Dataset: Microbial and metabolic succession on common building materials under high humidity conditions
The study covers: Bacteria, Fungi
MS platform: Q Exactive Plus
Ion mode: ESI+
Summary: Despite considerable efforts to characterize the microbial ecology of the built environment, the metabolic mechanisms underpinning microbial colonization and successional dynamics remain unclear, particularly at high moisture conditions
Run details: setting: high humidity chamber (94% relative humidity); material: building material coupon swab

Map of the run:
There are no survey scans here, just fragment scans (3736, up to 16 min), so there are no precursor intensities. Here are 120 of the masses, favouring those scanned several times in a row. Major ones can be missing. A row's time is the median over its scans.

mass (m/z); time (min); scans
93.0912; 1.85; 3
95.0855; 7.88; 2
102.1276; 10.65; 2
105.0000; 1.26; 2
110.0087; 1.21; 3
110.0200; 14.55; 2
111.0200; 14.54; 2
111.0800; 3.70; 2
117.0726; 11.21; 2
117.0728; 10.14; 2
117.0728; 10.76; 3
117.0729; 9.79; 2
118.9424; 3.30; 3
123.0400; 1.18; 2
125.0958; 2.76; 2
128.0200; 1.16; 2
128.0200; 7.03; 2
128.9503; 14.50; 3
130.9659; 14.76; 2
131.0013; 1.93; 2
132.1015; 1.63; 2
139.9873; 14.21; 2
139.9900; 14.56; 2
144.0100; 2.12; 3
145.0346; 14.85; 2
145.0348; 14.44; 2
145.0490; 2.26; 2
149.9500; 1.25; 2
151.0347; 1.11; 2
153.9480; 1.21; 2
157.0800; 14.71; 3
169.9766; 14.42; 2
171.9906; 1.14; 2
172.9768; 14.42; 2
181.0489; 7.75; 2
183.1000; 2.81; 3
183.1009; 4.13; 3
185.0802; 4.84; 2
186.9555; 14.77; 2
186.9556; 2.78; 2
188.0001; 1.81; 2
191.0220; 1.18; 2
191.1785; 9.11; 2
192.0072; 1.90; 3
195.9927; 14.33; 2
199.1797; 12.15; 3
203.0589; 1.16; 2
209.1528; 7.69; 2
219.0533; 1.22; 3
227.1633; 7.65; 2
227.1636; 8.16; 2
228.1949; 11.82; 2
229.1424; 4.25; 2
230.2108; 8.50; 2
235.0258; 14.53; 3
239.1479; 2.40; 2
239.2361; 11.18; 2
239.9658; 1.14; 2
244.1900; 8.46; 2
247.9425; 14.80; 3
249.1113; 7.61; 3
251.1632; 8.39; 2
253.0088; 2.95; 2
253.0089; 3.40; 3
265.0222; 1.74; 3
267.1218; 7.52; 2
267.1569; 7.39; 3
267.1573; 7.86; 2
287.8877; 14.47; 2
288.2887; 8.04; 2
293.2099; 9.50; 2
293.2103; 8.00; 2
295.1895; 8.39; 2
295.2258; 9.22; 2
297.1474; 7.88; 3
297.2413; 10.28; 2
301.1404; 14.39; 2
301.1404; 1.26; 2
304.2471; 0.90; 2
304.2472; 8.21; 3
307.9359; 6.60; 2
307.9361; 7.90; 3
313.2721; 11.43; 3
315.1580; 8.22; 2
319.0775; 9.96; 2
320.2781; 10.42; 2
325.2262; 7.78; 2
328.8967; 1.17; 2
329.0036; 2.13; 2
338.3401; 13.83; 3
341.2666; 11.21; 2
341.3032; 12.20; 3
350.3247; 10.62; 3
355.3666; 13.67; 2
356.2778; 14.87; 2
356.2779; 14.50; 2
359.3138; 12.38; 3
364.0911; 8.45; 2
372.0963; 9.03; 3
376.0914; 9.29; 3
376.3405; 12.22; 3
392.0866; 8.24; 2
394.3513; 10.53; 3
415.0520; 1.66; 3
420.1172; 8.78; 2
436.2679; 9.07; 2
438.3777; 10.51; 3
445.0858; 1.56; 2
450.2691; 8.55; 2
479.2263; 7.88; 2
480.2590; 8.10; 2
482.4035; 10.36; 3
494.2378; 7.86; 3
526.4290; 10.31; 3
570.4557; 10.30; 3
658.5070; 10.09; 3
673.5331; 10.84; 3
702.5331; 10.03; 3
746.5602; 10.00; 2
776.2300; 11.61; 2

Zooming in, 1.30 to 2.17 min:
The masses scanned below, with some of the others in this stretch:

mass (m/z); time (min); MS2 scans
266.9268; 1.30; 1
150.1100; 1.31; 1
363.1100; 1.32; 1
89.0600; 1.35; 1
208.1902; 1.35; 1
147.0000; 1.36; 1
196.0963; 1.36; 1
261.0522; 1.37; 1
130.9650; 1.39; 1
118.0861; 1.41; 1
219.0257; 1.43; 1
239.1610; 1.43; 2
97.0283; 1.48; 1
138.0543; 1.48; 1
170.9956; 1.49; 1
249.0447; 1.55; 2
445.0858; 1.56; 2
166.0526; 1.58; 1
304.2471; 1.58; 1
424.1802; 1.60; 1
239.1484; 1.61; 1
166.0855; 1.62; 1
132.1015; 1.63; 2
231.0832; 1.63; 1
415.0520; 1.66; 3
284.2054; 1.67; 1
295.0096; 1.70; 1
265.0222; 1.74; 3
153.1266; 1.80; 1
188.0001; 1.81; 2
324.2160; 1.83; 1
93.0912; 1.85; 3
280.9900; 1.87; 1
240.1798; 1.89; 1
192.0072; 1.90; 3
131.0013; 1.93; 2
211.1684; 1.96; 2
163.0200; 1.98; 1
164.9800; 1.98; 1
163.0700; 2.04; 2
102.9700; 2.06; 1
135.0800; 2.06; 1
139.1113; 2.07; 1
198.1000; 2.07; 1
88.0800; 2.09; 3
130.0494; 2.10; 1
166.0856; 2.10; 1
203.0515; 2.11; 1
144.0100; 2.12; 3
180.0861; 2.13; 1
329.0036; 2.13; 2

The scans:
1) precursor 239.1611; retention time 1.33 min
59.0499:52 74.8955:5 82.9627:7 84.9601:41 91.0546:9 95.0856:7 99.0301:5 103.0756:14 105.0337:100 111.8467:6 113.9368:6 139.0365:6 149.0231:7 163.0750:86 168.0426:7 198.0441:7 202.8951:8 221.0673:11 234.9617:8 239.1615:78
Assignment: Best ion formula, uncertain: C12H24NaO3+. This spectrum alone may not be enough to confirm it.

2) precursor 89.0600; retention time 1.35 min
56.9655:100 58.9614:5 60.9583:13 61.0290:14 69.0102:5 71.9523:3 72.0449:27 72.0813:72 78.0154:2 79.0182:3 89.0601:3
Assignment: Best ion formula, uncertain: C4H9O2+. This scan alone may not settle the call. Some main peaks are unassigned, so the spectrum may be mixed.

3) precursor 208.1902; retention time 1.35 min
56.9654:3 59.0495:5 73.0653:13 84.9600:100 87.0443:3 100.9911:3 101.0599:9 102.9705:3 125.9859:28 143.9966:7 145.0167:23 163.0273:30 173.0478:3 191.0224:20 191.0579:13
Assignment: Best ion formula, uncertain: C10H26NO3+. This scan alone may not settle the call. Some main peaks are unassigned, so the spectrum may be mixed.

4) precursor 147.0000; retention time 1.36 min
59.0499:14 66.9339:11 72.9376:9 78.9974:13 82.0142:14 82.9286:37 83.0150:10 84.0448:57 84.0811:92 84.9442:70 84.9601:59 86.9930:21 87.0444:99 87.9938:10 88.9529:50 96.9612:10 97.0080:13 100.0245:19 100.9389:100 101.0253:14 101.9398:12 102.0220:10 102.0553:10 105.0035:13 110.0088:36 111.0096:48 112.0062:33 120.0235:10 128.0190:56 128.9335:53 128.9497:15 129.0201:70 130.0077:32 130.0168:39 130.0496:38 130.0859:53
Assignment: Unassigned.

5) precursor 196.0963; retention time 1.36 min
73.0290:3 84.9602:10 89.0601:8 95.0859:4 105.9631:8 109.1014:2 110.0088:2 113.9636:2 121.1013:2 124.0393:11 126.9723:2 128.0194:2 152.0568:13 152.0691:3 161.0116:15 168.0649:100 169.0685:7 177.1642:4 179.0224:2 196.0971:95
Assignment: C10H14NO3+; most likely C10H14NO3 as [M]+. No structure assigned. Estimated probability 0.88.
Chance of each structure for C10H14NO3 [M]+: CCOC(=O)c1ccc[n+](CCO)c1 (in silico) (0.13); CCOC(=O)c1cc[n+](CCO)cc1 (in silico) (0.07); something else (0.80)
Peaks: 196.0971 C10H14NO3+ (precursor); 168.0649 C8H10NO3+; 124.0393 C6H6NO2+; 95.0859 C7H11+; 89.0601 C4H9O2+

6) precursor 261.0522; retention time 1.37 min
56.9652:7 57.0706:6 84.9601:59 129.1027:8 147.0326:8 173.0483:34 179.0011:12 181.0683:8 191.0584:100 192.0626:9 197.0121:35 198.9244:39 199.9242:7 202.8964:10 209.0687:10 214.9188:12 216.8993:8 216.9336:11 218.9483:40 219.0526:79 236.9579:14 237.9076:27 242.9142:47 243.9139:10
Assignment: Probably not a sample metabolite as such: iron adduct ion, FeC8H17N2O4+. Estimated probability 0.70.

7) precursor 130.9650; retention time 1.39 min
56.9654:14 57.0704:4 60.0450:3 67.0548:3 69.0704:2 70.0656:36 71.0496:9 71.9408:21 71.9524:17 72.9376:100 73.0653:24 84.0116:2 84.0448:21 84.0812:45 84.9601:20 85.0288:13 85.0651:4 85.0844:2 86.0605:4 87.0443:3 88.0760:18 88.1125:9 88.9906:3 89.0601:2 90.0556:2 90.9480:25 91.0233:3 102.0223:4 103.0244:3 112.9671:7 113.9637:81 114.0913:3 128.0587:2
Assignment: Mass differences fit CH2O2 to 84.9601, C2H2O3 to 56.9654.

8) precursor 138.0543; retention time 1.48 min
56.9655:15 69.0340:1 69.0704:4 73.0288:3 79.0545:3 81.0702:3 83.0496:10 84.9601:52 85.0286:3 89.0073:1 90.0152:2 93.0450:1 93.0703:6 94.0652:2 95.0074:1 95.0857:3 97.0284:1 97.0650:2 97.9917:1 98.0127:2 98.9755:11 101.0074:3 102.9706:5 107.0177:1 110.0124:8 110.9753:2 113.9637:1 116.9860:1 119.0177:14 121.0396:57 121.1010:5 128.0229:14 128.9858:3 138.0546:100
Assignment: Best ion formula, uncertain: C7H8NO2+. Some main peaks are unassigned, so the spectrum may be mixed.

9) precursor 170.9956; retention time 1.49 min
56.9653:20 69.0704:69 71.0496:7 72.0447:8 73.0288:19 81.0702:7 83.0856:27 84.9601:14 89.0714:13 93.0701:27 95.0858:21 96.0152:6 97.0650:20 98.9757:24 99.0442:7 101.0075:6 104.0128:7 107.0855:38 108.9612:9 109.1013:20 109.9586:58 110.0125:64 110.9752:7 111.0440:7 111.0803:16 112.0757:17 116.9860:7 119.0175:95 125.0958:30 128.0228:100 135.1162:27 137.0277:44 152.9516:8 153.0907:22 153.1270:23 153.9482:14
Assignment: By mass alone: 73.0288 C3H5O2+.

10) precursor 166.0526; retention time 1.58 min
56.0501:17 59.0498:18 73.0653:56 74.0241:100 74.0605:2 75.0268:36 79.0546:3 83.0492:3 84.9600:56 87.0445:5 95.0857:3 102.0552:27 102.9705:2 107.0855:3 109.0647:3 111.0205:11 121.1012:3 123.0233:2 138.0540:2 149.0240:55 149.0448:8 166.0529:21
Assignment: Likely Methionine sulfoxide, C[S+]([O-])CCC(N)C(=O)O (C5H11NO3S, [M+H]+). Estimated probability 0.80. Class: Carboxylic acids and derivatives.
Chance of each structure for C5H11NO3S [M+H]+: Methionine sulfoxide, C[S+]([O-])CCC(N)C(=O)O (0.80); something else (0.20)
Peaks: 166.0529 C5H12NO3S+ (precursor); 102.0552 C4H8NO2+ (piece *CCC(N)C(=O)O); 87.0445 C4H7O2+; 74.0241 C2H4NO2+; 73.0653 C4H9O+; 59.0498 C3H7O+; 56.0501 C3H6N+

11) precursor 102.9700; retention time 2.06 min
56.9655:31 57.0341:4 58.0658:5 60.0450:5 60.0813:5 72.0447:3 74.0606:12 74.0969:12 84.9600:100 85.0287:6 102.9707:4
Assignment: Mass differences fit H2O to 84.9600, CH2O2 to 56.9655.

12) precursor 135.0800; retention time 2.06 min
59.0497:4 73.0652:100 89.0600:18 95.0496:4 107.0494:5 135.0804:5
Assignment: The ion is C9H11O+.

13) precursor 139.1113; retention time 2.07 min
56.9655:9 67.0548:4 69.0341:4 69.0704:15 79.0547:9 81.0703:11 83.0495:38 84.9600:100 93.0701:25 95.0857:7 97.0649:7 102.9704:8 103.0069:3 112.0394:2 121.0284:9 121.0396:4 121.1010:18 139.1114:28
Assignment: The ion is C9H15O+. Estimated probability 1.00.
Chance of each structure for C9H14O [M+H]+: Trans,cis-2,6-Nonadienal, CCC=CCCC=CC=O (0.14); 7-methyloct-6-en-1-yn-3-ol, C#CC(O)CCC=C(C)C (0.05); CC(C)C1C=CC(=O)CC1 (0.05); something else (0.76)
Peaks: 139.1114 C9H15O+ (precursor); 121.1010 C9H13+; 97.0649 C6H9O+; 95.0857 C7H11+; 93.0701 C7H9+; 83.0495 C5H7O+; 81.0703 C6H9+; 79.0547 C6H7+; 69.0704 C5H9+

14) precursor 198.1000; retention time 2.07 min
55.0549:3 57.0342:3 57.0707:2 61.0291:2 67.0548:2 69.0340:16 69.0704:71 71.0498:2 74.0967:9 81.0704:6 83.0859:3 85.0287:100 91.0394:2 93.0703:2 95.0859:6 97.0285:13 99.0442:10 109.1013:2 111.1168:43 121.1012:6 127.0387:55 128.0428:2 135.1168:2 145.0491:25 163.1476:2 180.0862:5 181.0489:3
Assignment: By mass alone: 121.1012 C9H13+, 95.0859 C7H11+, 81.0704 C6H9+, 74.0967 C4H12N+, 69.0704 C5H9+.

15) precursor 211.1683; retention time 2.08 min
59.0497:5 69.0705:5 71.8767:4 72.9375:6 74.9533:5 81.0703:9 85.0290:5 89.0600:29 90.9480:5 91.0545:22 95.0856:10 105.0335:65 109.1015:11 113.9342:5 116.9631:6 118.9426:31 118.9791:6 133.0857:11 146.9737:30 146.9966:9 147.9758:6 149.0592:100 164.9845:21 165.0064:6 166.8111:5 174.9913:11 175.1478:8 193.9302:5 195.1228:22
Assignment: C13H23O2+; most likely C13H22O2 as [M+H]+. No structure assigned. Some main peaks are unassigned, so the spectrum may be mixed.

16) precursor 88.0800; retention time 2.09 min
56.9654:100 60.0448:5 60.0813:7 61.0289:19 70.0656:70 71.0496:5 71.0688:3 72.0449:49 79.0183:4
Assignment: Not annotated.

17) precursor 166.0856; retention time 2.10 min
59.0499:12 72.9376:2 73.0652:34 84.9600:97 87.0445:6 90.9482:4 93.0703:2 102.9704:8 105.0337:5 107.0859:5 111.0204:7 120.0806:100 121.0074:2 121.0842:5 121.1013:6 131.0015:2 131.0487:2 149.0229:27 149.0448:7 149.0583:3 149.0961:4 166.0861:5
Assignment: Likely Phenylalanine, NC(Cc1ccccc1)C(=O)O (C9H11NO2, [M+H]+). Estimated probability 0.86.
Chance of each structure for C9H11NO2 [M+H]+: Phenylalanine, NC(Cc1ccccc1)C(=O)O (0.86); something else (0.14)
Peaks: 166.0861 C9H12NO2+ (precursor); 120.0806 C8H10N+ phenylalanine immonium; 107.0859 C8H11+; 105.0337 C7H5O+; 87.0445 C4H7O2+; 73.0652 C4H9O+; 59.0499 C3H7O+

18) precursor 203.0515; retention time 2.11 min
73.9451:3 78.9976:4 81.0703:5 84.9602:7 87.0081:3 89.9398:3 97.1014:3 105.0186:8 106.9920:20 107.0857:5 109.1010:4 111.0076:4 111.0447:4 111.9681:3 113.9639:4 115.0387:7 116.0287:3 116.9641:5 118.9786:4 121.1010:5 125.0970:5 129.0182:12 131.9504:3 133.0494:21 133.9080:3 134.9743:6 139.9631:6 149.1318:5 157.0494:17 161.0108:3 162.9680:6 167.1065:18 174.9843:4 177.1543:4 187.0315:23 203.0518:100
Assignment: Probably not a sample metabolite as such: calcium adduct ion, CaC6H15N2OS+. Estimated probability 0.58.

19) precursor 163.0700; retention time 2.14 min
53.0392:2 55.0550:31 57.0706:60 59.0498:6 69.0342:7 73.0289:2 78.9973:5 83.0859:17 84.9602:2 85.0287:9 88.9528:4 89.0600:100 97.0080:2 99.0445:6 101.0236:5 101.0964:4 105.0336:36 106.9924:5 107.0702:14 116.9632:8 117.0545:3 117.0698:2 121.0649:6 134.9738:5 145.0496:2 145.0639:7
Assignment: By mass alone: 107.0702 C4H11O3+, 101.0236 C4H5O3+, 89.0600 C4H9O2+, 85.0287 C4H5O2+, 59.0498 C3H7O+.

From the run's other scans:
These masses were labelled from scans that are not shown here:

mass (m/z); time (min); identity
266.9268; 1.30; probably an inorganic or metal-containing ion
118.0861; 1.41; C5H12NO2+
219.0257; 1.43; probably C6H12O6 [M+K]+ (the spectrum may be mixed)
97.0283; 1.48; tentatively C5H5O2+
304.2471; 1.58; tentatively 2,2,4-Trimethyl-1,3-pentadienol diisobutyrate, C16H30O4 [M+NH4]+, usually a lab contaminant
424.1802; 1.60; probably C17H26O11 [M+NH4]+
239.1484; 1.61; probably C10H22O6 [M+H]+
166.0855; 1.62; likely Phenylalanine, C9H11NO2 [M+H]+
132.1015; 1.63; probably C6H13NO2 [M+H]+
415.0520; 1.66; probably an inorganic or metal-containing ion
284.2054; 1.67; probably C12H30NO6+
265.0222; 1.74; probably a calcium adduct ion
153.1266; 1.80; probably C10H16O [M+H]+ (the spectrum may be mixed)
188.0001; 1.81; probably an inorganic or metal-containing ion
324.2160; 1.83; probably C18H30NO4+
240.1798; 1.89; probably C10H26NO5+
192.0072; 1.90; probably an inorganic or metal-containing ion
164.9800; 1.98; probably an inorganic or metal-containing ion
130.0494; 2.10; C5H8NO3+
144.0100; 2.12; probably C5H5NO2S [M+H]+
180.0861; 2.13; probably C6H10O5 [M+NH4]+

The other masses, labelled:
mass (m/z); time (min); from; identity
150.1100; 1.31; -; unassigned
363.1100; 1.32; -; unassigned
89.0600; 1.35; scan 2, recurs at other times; tentatively C4H9O2+ (the spectrum may be mixed) (perhaps background, or a peak's tail)
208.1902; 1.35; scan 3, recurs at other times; tentatively C10H26NO3+ (the spectrum may be mixed) (perhaps background, or a peak's tail)
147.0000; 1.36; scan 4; unassigned
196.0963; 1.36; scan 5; probably C10H14NO3 [M]+
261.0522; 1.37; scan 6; probably an iron adduct ion
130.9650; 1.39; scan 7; unassigned
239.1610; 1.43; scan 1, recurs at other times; tentatively C12H24NaO3+ (perhaps background, or a peak's tail)
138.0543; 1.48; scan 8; tentatively C7H8NO2+ (the spectrum may be mixed)
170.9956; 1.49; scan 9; unassigned
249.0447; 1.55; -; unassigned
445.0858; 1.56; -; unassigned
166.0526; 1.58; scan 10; likely Methionine sulfoxide, C5H11NO3S [M+H]+
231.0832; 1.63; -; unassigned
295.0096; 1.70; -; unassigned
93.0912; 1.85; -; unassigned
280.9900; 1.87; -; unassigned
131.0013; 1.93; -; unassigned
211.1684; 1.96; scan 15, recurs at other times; probably C13H22O2 [M+H]+ (the spectrum may be mixed) (perhaps background, or a peak's tail)
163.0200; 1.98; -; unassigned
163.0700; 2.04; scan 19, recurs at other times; unassigned (perhaps background, or a peak's tail)
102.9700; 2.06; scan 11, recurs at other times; unassigned (perhaps background, or a peak's tail)
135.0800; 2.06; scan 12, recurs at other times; probably C9H11O+ (perhaps background, or a peak's tail)
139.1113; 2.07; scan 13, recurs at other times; C9H15O+ (perhaps background, or a peak's tail)
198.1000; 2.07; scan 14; unassigned
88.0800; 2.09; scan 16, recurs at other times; unassigned (perhaps background, or a peak's tail)
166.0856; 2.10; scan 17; likely Phenylalanine, C9H11NO2 [M+H]+
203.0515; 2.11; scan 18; probably a calcium adduct ion
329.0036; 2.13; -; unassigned